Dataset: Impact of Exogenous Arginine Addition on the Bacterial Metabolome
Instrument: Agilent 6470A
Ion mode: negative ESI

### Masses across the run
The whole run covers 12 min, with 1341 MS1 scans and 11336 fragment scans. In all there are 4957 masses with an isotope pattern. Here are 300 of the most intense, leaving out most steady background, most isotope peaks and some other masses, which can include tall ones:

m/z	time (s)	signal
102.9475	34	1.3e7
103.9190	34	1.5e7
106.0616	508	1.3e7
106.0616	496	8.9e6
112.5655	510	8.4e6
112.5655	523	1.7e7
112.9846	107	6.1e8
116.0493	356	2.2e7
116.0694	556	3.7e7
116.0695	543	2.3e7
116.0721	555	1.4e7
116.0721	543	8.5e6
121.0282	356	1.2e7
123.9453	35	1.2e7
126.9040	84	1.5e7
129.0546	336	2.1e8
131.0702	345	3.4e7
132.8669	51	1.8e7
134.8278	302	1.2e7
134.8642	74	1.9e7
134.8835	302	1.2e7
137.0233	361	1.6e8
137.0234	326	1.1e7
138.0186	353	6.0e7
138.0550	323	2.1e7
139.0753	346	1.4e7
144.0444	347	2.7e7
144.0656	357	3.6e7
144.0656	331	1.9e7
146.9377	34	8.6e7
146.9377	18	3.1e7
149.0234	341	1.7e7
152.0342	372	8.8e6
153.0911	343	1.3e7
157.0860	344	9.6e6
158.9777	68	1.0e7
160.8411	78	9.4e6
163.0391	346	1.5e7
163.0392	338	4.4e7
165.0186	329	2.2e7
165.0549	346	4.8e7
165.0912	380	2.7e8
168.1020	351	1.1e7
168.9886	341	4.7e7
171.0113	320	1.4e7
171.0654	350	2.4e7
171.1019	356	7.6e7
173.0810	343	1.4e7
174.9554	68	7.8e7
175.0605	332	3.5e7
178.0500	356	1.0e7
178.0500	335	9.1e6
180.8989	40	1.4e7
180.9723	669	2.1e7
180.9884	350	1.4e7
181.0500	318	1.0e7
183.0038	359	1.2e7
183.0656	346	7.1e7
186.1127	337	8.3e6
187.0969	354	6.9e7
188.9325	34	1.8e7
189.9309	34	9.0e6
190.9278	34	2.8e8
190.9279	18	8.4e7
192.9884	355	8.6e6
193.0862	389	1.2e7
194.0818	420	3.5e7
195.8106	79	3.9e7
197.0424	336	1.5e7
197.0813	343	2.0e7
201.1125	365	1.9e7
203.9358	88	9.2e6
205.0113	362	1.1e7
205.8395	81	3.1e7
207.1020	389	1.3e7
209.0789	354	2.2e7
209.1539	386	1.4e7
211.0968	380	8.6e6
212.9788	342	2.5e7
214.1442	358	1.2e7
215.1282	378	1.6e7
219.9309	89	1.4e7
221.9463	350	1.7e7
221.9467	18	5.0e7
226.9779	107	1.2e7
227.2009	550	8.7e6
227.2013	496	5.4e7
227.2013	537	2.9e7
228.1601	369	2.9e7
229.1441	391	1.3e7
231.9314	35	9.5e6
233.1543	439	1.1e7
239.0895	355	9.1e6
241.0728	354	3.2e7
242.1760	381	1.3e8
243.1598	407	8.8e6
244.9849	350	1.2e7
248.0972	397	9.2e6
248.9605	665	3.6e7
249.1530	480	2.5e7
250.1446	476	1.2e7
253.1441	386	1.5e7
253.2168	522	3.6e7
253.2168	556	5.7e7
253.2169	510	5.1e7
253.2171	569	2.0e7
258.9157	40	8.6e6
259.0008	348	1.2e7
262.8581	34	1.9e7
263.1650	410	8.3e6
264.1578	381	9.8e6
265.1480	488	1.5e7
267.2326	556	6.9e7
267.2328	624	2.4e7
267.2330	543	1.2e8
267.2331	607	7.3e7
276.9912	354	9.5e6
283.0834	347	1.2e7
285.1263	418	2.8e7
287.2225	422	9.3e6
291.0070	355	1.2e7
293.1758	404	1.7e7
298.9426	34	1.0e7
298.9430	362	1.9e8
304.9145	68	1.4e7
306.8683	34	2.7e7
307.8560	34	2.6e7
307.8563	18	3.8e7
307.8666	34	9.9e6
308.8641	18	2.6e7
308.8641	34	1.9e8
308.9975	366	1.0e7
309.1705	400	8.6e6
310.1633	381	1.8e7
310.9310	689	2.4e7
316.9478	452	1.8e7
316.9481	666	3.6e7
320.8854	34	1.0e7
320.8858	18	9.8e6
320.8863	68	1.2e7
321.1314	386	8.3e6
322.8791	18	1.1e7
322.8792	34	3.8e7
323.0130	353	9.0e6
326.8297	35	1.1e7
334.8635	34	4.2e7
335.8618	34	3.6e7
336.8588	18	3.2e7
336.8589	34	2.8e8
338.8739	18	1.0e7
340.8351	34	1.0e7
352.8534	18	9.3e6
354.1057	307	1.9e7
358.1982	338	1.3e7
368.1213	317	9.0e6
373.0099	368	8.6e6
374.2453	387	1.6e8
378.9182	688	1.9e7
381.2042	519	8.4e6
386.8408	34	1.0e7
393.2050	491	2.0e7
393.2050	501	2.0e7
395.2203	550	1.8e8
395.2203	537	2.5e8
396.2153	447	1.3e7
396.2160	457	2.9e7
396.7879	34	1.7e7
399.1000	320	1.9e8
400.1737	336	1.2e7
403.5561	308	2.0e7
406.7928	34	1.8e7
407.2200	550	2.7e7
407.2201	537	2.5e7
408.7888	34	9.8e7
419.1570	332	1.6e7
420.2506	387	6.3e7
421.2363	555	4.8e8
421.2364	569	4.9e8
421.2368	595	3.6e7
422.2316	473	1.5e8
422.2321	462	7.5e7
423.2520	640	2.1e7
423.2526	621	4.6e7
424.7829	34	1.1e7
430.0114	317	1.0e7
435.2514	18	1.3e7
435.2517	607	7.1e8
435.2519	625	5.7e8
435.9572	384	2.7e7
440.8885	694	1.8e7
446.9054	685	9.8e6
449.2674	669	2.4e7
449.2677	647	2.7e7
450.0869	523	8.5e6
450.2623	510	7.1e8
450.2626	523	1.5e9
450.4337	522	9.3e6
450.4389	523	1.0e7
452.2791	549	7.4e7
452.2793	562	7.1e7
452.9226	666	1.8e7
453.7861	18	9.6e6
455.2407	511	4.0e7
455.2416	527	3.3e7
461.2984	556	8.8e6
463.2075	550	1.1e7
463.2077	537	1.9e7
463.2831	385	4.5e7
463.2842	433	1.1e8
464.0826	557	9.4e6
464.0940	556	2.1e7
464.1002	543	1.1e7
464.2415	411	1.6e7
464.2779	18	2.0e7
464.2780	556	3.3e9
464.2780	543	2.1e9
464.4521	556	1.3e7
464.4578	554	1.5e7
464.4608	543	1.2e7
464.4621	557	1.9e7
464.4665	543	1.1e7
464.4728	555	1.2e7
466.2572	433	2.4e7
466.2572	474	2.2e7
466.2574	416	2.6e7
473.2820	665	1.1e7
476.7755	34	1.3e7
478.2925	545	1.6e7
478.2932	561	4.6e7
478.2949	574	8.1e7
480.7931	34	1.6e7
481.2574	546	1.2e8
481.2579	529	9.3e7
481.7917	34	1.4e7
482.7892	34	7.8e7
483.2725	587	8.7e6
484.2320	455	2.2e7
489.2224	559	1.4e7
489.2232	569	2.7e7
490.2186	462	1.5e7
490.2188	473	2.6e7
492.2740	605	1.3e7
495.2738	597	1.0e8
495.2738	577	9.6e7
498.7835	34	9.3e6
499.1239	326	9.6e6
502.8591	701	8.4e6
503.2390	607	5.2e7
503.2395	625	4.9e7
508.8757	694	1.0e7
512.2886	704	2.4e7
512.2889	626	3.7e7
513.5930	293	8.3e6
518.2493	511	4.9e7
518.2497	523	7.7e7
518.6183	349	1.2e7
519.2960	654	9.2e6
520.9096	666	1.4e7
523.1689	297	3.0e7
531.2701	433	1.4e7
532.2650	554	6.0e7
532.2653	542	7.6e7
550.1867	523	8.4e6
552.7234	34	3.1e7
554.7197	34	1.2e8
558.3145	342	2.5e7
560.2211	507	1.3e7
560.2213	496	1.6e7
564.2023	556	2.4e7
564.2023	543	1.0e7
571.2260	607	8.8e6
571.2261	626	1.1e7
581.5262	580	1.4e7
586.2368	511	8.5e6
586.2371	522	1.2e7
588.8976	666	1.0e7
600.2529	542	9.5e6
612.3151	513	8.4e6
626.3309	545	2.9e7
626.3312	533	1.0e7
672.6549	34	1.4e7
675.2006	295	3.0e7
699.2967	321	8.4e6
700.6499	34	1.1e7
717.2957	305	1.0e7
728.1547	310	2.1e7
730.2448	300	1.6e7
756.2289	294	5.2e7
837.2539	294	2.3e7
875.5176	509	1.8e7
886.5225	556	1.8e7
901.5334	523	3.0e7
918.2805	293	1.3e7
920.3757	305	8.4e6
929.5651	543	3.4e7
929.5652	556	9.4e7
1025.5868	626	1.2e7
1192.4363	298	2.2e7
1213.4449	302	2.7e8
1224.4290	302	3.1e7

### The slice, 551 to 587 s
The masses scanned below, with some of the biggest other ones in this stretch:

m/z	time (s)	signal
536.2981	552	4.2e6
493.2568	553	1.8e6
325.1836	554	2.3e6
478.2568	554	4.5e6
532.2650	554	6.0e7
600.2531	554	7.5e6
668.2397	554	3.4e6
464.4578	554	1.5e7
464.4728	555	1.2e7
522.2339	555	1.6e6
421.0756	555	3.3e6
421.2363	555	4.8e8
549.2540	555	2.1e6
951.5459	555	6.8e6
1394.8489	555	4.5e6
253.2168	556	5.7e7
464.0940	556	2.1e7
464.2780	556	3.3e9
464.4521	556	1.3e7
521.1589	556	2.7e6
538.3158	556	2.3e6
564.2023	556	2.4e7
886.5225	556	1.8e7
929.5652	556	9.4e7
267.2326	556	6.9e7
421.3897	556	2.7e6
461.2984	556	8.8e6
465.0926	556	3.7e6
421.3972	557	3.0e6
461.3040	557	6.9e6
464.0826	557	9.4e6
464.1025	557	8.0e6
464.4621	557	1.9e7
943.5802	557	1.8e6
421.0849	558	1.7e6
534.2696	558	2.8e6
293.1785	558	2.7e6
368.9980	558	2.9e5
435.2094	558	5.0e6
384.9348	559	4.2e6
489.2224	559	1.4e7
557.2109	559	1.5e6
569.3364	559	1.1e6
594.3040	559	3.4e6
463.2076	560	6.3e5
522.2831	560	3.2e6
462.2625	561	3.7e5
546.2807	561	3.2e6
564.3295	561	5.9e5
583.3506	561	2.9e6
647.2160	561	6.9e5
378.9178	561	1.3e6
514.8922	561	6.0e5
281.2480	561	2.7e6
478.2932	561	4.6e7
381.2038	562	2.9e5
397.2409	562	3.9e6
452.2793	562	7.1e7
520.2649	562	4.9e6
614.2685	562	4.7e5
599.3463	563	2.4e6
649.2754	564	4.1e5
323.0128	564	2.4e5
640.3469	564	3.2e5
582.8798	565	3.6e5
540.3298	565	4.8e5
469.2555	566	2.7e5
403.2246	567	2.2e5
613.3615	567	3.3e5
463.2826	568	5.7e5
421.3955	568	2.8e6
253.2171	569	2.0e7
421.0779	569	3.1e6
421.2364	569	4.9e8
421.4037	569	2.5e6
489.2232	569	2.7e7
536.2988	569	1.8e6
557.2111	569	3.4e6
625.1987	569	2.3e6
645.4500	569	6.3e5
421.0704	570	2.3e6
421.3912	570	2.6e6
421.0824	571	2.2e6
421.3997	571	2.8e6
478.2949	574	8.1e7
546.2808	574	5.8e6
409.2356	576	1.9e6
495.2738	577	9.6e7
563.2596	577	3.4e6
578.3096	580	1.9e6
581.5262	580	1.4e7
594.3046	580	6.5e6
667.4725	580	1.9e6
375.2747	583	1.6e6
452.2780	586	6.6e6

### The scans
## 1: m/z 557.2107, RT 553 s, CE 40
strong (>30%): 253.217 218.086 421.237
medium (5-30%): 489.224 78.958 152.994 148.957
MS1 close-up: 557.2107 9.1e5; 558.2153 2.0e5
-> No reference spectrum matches. Formula candidates: C26H38O11P-, score 0.24; C26H39O9P2-, score 0.09.

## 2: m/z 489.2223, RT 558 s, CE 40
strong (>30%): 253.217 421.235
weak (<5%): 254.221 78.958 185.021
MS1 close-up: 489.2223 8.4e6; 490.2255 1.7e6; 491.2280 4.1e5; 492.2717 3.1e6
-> C21H39NaO9P-; most likely C20H39O7P as [M-H+HCOONa]-. No structure assigned. (p = 0.81). Class: Glycerophospholipids. This ion alone may not settle the call.
Assigned peaks:
253.217 C16H29O2-

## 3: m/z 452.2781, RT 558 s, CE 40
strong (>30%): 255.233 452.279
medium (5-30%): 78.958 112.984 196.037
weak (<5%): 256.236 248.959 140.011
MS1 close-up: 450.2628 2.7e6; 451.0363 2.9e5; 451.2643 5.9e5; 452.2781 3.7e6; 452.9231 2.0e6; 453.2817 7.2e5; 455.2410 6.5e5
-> Lipid: LPE 16:0 (C21H44NO7P, [M-H]-).
Assigned peaks:
452.279 C21H43NO7P- (precursor)
255.233 C16H31O2-
78.958 O3P-

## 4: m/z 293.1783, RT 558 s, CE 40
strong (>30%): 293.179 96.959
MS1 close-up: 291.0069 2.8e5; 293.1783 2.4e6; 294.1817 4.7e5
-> [M-H]- of C14H30O4S; a weak lead is Myristyl sulfate, CCCCCCCCCCCCCCOS(=O)(=O)O or something close to it. (p = 0.58). Class: Organic sulfuric acids and derivatives.
Assigned peaks:
293.179 C14H29O4S- (precursor)
96.959 HO4S-

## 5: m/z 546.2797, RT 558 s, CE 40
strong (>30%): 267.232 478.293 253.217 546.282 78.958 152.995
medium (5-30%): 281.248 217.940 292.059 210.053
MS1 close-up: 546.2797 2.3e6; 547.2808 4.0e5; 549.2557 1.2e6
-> A weak lead: LPE 18:1, C23H46NO7P, [M-H+HCOONa]-. This ion alone may not settle the call. (p = 0.51).
Assigned peaks:
546.282 C24H46NNaO9P- (precursor)
281.248 C18H33O2-
267.232 C17H31O2-
253.217 C16H29O2-
78.958 O3P-

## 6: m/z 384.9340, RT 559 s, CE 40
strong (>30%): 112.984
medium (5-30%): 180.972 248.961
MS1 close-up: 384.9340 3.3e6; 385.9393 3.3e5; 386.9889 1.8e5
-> Likely salt cluster ion: C6O6F9Na2-. (p = 0.96)

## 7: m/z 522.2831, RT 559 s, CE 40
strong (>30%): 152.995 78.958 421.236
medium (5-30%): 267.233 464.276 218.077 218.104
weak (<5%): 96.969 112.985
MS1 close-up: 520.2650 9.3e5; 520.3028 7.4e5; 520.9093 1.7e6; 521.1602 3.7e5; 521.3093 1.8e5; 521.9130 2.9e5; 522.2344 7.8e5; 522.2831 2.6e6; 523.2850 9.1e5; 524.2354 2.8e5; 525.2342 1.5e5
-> Composition C24H45NO9P-; not identified further. (p = 1.00). Class: Glycerophospholipids.
Assigned peaks:
464.276 C22H43NO7P- (C2H2O2 lost)
267.233 C17H31O2-
218.077 C5H17NO6P-
152.995 C3H6O5P-
96.969 H2O4P-
78.958 O3P-

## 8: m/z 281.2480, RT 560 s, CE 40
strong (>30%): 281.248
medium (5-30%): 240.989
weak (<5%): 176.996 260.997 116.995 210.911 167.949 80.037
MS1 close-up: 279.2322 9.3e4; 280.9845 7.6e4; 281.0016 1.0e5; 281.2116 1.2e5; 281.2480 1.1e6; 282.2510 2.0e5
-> Appears at about the same time as scan 5, which has this ion among its fragments, so it may be a piece broken off in the ion source. Going by this scan only: Best ion formula, uncertain: C18H33O2-. This scan alone may not settle the call.

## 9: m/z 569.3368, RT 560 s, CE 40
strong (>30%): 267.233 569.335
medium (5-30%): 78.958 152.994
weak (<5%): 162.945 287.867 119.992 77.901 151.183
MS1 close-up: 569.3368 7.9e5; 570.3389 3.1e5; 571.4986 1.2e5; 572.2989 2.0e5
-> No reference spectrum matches. Formula candidates: C29H50N2O7P-, score 0.08.

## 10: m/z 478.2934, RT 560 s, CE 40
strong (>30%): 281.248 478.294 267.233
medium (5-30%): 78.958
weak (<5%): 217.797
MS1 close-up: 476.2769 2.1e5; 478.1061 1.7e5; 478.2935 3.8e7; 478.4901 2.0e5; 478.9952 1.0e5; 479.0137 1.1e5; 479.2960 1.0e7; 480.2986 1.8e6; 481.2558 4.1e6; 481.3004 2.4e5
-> Comes out with scan 5, and the two masses fit one molecule, C23H46NO7P, as [M-H+HCOONa]- there and [M-H]- here. Level 3: LPE 18:1 | C23H46NO7P | [M-H]-. The chain is known only by its carbons and double bonds.
Assigned peaks:
478.294 C23H45NO7P- (precursor)
281.248 C18H33O2-
267.233 C17H31O2-
78.958 O3P-

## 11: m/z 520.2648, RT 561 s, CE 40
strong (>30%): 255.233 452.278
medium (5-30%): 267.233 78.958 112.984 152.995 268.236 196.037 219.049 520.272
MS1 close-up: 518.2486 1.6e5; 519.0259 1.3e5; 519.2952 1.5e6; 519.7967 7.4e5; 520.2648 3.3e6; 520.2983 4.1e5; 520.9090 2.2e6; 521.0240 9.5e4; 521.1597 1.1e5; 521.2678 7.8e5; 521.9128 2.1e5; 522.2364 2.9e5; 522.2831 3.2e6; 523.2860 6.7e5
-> Elutes with scan 3, and together they fit one molecule, C21H44NO7P, as [M-H]- there and [M-H+HCOONa]- here. Likely the lipid LPE 16:0 (C21H44NO7P, [M-H+HCOONa]-). This ion alone may not settle the call. (p = 0.72) The spectrum may be mixed.
Assigned peaks:
452.278 C21H43NO7P- (CHNaO2 lost)
267.233 C17H31O2-
255.233 C16H31O2-
112.984 C2H2NaO4-
78.958 O3P-

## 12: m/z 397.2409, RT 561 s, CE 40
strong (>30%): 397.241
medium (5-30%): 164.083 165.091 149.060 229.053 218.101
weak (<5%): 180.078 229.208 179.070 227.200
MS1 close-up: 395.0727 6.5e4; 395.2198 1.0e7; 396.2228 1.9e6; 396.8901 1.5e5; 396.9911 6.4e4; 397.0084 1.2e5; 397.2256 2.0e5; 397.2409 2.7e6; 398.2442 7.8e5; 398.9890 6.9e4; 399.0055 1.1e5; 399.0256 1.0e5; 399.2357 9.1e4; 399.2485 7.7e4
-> C22H37O4S-; most likely C22H38O4S as [M-H]-. No structure assigned. (p = 0.87).
Assigned peaks:
397.241 C22H37O4S- (precursor)
229.053 C10H13O4S-
227.200 C14H27O2-
179.070 C10H11O3-
165.091 C10H13O2-
149.060 C9H9O2-

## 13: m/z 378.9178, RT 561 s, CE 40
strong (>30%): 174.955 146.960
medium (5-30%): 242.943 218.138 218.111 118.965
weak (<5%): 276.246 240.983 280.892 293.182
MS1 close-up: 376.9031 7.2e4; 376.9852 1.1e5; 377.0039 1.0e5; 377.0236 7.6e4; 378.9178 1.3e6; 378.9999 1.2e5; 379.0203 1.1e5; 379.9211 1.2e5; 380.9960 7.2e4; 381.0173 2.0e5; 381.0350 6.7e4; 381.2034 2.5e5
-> Likely inorganic or metal-containing ion. (p = 0.80)

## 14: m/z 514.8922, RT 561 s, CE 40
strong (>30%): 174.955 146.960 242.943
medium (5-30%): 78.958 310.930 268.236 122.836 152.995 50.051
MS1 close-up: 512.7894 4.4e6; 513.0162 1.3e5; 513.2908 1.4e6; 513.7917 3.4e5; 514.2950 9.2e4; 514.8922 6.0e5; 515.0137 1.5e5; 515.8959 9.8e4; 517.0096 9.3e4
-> Likely inorganic or metal-containing ion. (p = 0.80)

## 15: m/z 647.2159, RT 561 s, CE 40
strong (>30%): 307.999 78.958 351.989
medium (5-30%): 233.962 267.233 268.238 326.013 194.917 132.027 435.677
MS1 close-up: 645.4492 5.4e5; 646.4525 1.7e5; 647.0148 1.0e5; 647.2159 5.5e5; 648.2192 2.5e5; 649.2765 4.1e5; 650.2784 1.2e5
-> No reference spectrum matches. Formula: undetermined.

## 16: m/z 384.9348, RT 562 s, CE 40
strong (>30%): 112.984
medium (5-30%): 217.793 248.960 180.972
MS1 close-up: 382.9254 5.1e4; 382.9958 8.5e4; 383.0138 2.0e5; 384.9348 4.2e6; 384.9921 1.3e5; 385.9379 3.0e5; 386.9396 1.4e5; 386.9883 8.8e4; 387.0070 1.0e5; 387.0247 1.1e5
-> Likely salt cluster ion: C6O6F9Na2-. (p = 0.96)

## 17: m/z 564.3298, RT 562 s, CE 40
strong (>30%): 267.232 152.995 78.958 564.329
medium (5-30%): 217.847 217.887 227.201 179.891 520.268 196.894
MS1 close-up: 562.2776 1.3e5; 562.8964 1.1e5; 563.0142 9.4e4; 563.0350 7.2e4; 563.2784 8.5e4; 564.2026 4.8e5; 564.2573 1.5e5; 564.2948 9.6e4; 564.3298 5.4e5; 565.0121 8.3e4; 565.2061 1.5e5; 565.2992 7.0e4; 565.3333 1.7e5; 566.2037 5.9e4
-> Likely the lipid LPS 21:1 (C27H52NO9P, [M-H]-). (p = 0.76) The spectrum may be mixed.
Assigned peaks:
564.329 C27H51NO9P- (precursor)
520.268 C24H43NO9P- (C3H8 lost)
267.232 C17H31O2-
227.201 C14H27O2-
152.995 C3H6O5P-
78.958 O3P-

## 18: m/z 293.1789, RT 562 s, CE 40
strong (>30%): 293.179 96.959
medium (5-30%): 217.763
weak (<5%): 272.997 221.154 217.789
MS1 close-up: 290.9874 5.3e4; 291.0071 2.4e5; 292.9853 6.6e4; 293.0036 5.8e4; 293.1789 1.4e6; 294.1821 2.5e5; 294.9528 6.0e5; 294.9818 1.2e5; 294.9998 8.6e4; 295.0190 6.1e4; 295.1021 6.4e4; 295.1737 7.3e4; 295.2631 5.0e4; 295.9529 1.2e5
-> [M-H]- of C14H30O4S; a weak lead is Myristyl sulfate, CCCCCCCCCCCCCCOS(=O)(=O)O or something close to it. (p = 0.56). Class: Organic sulfuric acids and derivatives.
Assigned peaks:
293.179 C14H29O4S- (precursor)
96.959 HO4S-

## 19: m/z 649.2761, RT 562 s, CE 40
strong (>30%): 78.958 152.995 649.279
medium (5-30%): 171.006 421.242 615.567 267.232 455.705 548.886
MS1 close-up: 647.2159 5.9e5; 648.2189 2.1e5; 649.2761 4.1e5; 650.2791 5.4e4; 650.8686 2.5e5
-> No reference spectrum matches. Formula candidates: C33H46O11P-, score 0.24.

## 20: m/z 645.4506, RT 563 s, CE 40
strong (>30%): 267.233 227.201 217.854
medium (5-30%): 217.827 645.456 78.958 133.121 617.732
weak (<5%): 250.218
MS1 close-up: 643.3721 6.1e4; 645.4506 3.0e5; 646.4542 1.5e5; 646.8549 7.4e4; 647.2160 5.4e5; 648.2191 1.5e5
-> C35H66O8P-; most likely C35H67O8P as [M-H]-. No structure assigned. (p = 0.92). Class: Glycerophospholipids.
Assigned peaks:
267.233 C17H31O2-
227.201 C14H27O2-
78.958 O3P-
Possible structures for C35H67O8P [M-H]- (probability):
CCCCCCCC=CCCCCCCCC(=O)OC(COC(=O)CCCCCCCCCCCCC)COP(=O)(O)OC (26%)
other (74%)

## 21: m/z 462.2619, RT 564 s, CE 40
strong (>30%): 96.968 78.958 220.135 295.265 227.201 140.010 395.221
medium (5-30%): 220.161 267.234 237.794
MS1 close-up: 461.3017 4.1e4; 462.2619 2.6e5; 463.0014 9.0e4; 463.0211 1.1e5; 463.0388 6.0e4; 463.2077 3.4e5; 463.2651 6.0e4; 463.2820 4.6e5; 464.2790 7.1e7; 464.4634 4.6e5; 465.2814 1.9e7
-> Best ion formula, uncertain: C22H41NO7P-. This ion alone may not settle the call. (p = 0.83).
Assigned peaks:
295.265 C19H35O2-
227.201 C14H27O2-
220.135 C13H18NO2-
140.010 C2H7NO4P-
96.968 H2O4P-
78.958 O3P-

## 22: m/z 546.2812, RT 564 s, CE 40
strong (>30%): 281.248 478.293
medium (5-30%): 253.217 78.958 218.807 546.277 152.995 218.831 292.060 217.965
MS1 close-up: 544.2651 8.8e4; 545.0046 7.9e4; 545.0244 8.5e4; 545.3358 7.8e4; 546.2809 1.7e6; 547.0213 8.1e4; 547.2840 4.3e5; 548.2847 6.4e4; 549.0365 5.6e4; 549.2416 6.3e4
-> Appears at about the same time as scan 10, and together they fit one molecule, C23H46NO7P, as [M-H]- there and [M-H+HCOONa]- here. A weak lead: LPE 18:1, C23H46NO7P, [M-H+HCOONa]-. This ion alone may not settle the call. (p = 0.52).
Assigned peaks:
546.277 C24H46NNaO9P- (precursor)
281.248 C18H33O2-
253.217 C16H29O2-
78.958 O3P-

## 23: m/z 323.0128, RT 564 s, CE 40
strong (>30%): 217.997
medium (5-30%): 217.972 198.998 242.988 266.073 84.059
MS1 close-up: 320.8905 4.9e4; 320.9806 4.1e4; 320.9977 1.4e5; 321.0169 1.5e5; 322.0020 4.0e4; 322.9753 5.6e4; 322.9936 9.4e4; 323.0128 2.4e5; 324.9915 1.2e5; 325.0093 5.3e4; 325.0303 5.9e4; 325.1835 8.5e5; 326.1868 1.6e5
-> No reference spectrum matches. Formula candidates: C13H11N2O4S2-, score 0.10.

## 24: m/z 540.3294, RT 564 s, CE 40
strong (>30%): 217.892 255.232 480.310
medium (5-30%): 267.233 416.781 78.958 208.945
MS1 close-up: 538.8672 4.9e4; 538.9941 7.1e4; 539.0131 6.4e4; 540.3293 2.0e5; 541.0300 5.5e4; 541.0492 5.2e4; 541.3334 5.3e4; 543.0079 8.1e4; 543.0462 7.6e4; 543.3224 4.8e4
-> [M+HCOO]- of LPC 16:0, C24H50NO7P (rule-based lipid annotation).
Assigned peaks:
480.310 C23H47NO7P- (C2H4O2 lost)
255.232 C16H31O2-
78.958 O3P-

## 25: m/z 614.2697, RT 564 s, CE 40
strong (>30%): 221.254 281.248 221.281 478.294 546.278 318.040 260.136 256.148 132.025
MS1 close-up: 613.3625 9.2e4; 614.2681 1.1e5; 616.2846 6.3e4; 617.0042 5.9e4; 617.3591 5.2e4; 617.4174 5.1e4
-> Best ion formula, uncertain: C27H46NNaO11P-. This ion alone may not settle the call.

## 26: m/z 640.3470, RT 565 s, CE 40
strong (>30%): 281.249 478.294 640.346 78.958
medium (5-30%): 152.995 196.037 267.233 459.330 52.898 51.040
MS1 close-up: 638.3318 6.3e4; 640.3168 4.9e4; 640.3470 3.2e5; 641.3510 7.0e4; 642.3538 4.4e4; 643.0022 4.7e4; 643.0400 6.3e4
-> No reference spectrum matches. Formula candidates: C29H55NO12P-, score 0.46. Neutral losses: C6H10O5 to 478.294.

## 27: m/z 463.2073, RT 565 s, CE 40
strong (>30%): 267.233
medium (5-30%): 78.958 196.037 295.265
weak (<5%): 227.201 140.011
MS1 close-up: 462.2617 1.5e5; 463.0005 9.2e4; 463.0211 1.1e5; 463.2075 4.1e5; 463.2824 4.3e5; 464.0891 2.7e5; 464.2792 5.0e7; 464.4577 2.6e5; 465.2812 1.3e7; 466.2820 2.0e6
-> Best ion formula, uncertain: C19H37NaO9P-. This ion alone may not settle the call. (p = 0.66) The spectrum may be mixed.
Assigned peaks:
267.233 C17H31O2-
227.201 C14H27O2-
78.958 O3P-

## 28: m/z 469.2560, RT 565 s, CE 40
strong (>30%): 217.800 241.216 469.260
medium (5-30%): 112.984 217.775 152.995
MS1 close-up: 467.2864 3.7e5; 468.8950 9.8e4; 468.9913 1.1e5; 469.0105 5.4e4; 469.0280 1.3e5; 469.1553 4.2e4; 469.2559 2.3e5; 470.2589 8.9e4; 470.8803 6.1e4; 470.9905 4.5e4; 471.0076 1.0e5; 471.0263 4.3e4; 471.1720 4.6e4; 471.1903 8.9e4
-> Best ion formula, uncertain: C21H42O9P-. Some main peaks are unassigned, so the spectrum may be mixed. The spectrum may be mixed.

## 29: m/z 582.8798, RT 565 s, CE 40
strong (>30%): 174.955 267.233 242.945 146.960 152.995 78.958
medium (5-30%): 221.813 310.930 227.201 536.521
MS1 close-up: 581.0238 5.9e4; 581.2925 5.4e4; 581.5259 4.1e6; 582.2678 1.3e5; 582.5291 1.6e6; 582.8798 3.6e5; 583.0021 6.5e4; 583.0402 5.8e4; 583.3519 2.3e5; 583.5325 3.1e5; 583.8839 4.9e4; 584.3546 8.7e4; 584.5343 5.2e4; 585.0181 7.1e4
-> Likely inorganic or metal-containing ion. (p = 0.80) The spectrum may be mixed.

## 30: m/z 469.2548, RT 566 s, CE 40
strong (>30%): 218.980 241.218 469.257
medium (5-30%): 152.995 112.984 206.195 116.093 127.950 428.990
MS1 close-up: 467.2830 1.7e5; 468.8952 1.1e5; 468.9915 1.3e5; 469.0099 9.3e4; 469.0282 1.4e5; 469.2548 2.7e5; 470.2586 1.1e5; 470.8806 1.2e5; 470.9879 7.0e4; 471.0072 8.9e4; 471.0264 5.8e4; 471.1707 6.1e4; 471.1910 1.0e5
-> Composition C21H42O9P-; not identified further. This scan alone may not settle the call. The spectrum may be mixed.

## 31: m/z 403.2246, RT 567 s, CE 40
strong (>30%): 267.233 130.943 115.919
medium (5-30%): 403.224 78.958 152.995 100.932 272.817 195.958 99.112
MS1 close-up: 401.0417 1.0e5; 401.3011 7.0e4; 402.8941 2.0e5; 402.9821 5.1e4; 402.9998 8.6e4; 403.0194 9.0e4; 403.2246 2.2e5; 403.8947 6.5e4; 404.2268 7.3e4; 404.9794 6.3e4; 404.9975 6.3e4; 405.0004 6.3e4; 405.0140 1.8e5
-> Best ion formula, uncertain: C20H36O6P-. (p = 0.56) The spectrum may be mixed.
Assigned peaks:
403.224 C20H36O6P- (precursor)
267.233 C17H31O2-
152.995 C3H6O5P-
78.958 O3P-
Possible structures for C20H37O6P [M-H]- (probability):
CCCCCCC1CC1CCCCCCCC(=O)OCC1COP(=O)(O)O1 (16%)
CCCCCCCC=CCCCCCCCC(=O)OCC1COP(=O)(O)O1 (in silico) (9%)
other (75%)

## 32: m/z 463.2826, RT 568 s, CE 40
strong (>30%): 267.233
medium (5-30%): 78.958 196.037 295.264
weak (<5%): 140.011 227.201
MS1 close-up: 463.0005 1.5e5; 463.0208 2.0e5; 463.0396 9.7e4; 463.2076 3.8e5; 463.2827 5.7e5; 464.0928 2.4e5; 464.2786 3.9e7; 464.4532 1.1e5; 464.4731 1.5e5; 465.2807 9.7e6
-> C23H44O7P-; most likely C23H45O7P as [M-H]-. No structure assigned. (p = 0.82) Class: Glycerophospholipids. The spectrum may be mixed.
Assigned peaks:
295.264 C19H35O2-
267.233 C17H31O2-
78.958 O3P-

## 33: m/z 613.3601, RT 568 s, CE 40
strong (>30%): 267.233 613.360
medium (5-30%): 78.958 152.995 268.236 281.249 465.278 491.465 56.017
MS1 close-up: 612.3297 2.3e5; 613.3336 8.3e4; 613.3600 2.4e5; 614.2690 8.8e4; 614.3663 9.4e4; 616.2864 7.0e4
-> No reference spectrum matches. Formula candidates: C36H54O6P-, score 0.17.

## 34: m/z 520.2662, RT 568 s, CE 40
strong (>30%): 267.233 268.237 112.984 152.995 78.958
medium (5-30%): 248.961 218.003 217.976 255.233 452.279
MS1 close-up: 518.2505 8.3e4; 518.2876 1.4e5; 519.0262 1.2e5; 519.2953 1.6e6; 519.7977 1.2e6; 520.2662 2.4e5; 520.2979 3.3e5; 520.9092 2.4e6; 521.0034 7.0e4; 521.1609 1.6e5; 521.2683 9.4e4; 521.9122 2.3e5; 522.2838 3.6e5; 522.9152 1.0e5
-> Appears at about the same time as scan 3, and together they fit one molecule, C21H44NO7P, as [M-H]- there and [M-H+HCOONa]- here. Without that clue: Best ion formula, uncertain: C24H43NO9P-. This ion alone may not settle the call. (p = 0.80) The spectrum may be mixed.
Assigned peaks:
267.233 C17H31O2-
255.233 C16H31O2-
152.995 C3H6O5P-
78.958 O3P-

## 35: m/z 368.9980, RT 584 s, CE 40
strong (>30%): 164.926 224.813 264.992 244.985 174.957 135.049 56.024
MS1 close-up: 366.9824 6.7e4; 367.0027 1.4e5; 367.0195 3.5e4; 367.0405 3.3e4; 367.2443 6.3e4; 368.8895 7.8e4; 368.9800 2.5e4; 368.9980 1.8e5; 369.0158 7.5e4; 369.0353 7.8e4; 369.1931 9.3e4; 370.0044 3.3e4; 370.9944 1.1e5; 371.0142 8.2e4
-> Likely inorganic or metal-containing ion. (p = 0.65) The spectrum may be mixed.

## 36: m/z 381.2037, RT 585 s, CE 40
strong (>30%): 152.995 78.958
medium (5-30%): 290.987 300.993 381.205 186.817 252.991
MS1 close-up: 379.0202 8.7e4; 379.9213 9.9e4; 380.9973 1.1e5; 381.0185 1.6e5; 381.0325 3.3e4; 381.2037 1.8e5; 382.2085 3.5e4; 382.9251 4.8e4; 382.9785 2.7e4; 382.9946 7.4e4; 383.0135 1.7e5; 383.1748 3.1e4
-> A weak lead: LPA 14:0, C17H35O7P, [M-H]-. (p = 0.51) The spectrum may be mixed.
Assigned peaks:
381.205 C17H34O7P- (precursor)
152.995 C3H6O5P-
78.958 O3P-

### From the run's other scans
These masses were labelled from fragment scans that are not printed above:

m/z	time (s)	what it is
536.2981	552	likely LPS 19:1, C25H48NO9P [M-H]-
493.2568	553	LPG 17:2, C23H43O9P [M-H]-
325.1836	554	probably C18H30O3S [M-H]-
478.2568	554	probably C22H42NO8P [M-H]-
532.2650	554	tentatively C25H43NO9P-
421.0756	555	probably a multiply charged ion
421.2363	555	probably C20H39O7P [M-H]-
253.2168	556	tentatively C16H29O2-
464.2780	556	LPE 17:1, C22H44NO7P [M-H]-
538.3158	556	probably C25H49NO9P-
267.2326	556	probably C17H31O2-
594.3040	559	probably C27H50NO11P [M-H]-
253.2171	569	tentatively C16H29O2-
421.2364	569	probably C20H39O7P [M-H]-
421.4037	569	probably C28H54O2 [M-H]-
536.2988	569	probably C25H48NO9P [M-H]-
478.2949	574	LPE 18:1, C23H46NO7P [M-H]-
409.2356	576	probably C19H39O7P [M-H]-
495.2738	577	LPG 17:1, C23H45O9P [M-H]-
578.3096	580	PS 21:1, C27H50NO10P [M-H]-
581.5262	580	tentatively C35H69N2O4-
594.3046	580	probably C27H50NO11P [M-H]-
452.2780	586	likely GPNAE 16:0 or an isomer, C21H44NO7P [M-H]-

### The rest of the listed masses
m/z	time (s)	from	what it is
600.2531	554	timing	probably [M+HCOO+HCOONa]- of the molecule that gives 532.2650 (tentatively C24H42NO7P)
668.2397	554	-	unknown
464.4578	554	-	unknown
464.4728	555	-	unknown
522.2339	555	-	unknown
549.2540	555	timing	probably [M+NO3]- of the molecule that gives 532.2650 (tentatively C24H42NO7P)
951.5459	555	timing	probably [2M+Na-2H]- of the molecule that gives 464.2780 (LPE 17:1)
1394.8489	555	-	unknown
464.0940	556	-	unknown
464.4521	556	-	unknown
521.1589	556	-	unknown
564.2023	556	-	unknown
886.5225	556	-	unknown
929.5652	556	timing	probably [2M-H]- of the molecule that gives 464.2780 (LPE 17:1)
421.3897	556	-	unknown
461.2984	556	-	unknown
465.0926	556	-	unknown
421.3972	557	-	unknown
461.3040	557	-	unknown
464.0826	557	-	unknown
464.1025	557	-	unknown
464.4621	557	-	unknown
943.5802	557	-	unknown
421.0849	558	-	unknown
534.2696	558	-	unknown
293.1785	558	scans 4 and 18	tentatively Myristyl sulfate or an isomer, C14H30O4S [M-H]-, usually a lab contaminant
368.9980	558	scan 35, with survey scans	probably an isotope peak of 367.0005
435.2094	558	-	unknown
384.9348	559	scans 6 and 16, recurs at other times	probably a salt cluster ion (perhaps background, or a peak's tail)
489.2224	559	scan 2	probably C20H39O7P [M-H+HCOONa]-
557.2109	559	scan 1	unknown
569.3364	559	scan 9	unknown
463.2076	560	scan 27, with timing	probably [M-H+CH3COONa]- of the molecule that gives 381.2038 (tentatively LPA 14:0)
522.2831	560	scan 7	C24H45NO9P-
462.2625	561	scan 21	tentatively C22H41NO7P-
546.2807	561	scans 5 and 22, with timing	probably [M-H+HCOONa]- of the molecule that gives 478.2932 (LPE 18:1)
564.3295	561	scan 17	likely LPS 21:1, C27H52NO9P [M-H]- (the spectrum may be mixed)
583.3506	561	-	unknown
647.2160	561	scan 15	unknown
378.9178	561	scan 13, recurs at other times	probably an inorganic or metal-containing ion (perhaps background, or a peak's tail)
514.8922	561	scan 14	probably an inorganic or metal-containing ion
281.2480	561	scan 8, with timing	C18H33O2-, probably an in-source fragment of the molecule that gives 478.2932 (LPE 18:1)
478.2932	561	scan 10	LPE 18:1, C23H46NO7P [M-H]-
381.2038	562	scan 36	tentatively LPA 14:0, C17H35O7P [M-H]- (the spectrum may be mixed)
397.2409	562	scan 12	probably C22H38O4S [M-H]-
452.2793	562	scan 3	LPE 16:0, C21H44NO7P [M-H]-
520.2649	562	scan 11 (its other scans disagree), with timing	probably [M-H+HCOONa]- of the molecule that gives 452.2793 (LPE 16:0)
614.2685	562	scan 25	tentatively C27H46NNaO11P-
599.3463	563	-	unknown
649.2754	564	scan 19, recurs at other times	unknown (perhaps background, or a peak's tail)
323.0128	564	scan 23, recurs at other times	unknown (perhaps background, or a peak's tail)
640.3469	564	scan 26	unknown
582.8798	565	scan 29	probably an inorganic or metal-containing ion
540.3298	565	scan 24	LPC 16:0, C24H50NO7P [M+HCOO]-
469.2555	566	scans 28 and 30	tentatively C21H42O9P- (the spectrum may be mixed)
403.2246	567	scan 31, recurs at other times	tentatively C20H36O6P- (the spectrum may be mixed) (perhaps background, or a peak's tail)
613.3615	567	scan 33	unknown
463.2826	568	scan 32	probably C23H45O7P [M-H]- (the spectrum may be mixed)
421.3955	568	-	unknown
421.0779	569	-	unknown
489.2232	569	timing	probably [M-H+HCOONa]- of the molecule that gives 421.2364 (C20H39O7P)
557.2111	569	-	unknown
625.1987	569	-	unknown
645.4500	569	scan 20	probably C35H67O8P [M-H]-
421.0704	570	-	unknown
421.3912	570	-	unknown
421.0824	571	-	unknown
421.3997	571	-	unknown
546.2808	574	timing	probably [M-H+HCOONa]- of the molecule that gives 478.2949 (LPE 18:1)
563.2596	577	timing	probably [M-H+HCOONa]- of the molecule that gives 495.2738 (LPG 17:1)
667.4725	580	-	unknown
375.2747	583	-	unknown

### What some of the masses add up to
- At 554 s, 3 masses probably come from one molecule, C24H42NO7P: 532.2650 [M+HCOO]-, 549.2540 [M+NO3]- and 600.2531 [M+HCOO+HCOONa]-.
- At 556 s, 3 masses probably come from one molecule, LPE 17:1 (C22H44NO7P): 464.2780 [M-H]-, 929.5652 [2M-H]- and 951.5459 [2M+Na-2H]-.
- At 561 s, 3 masses probably come from one molecule, LPE 18:1 (C23H46NO7P): 478.2932 [M-H]-, 546.2807 [M-H+HCOONa]- and 281.2480 fragment.
- At 562 s, 2 masses probably come from one molecule, LPE 16:0 (C21H44NO7P): 452.2793 [M-H]- and 520.2649 [M-H+HCOONa]-.
- At 562 s, 2 masses probably come from one molecule, tentatively LPA 14:0 (C17H35O7P): 381.2038 [M-H]- and 463.2076 [M-H+CH3COONa]-.
- At 569 s, 2 masses probably come from one molecule, C20H39O7P: 421.2364 [M-H]- and 489.2232 [M-H+HCOONa]-.
- At 574 s, 2 masses probably come from one molecule, LPE 18:1 (C23H46NO7P): 478.2949 [M-H]- and 546.2808 [M-H+HCOONa]-.
- At 577 s, 2 masses probably come from one molecule, LPG 17:1 (C23H45O9P): 495.2738 [M-H]- and 563.2596 [M-H+HCOONa]-.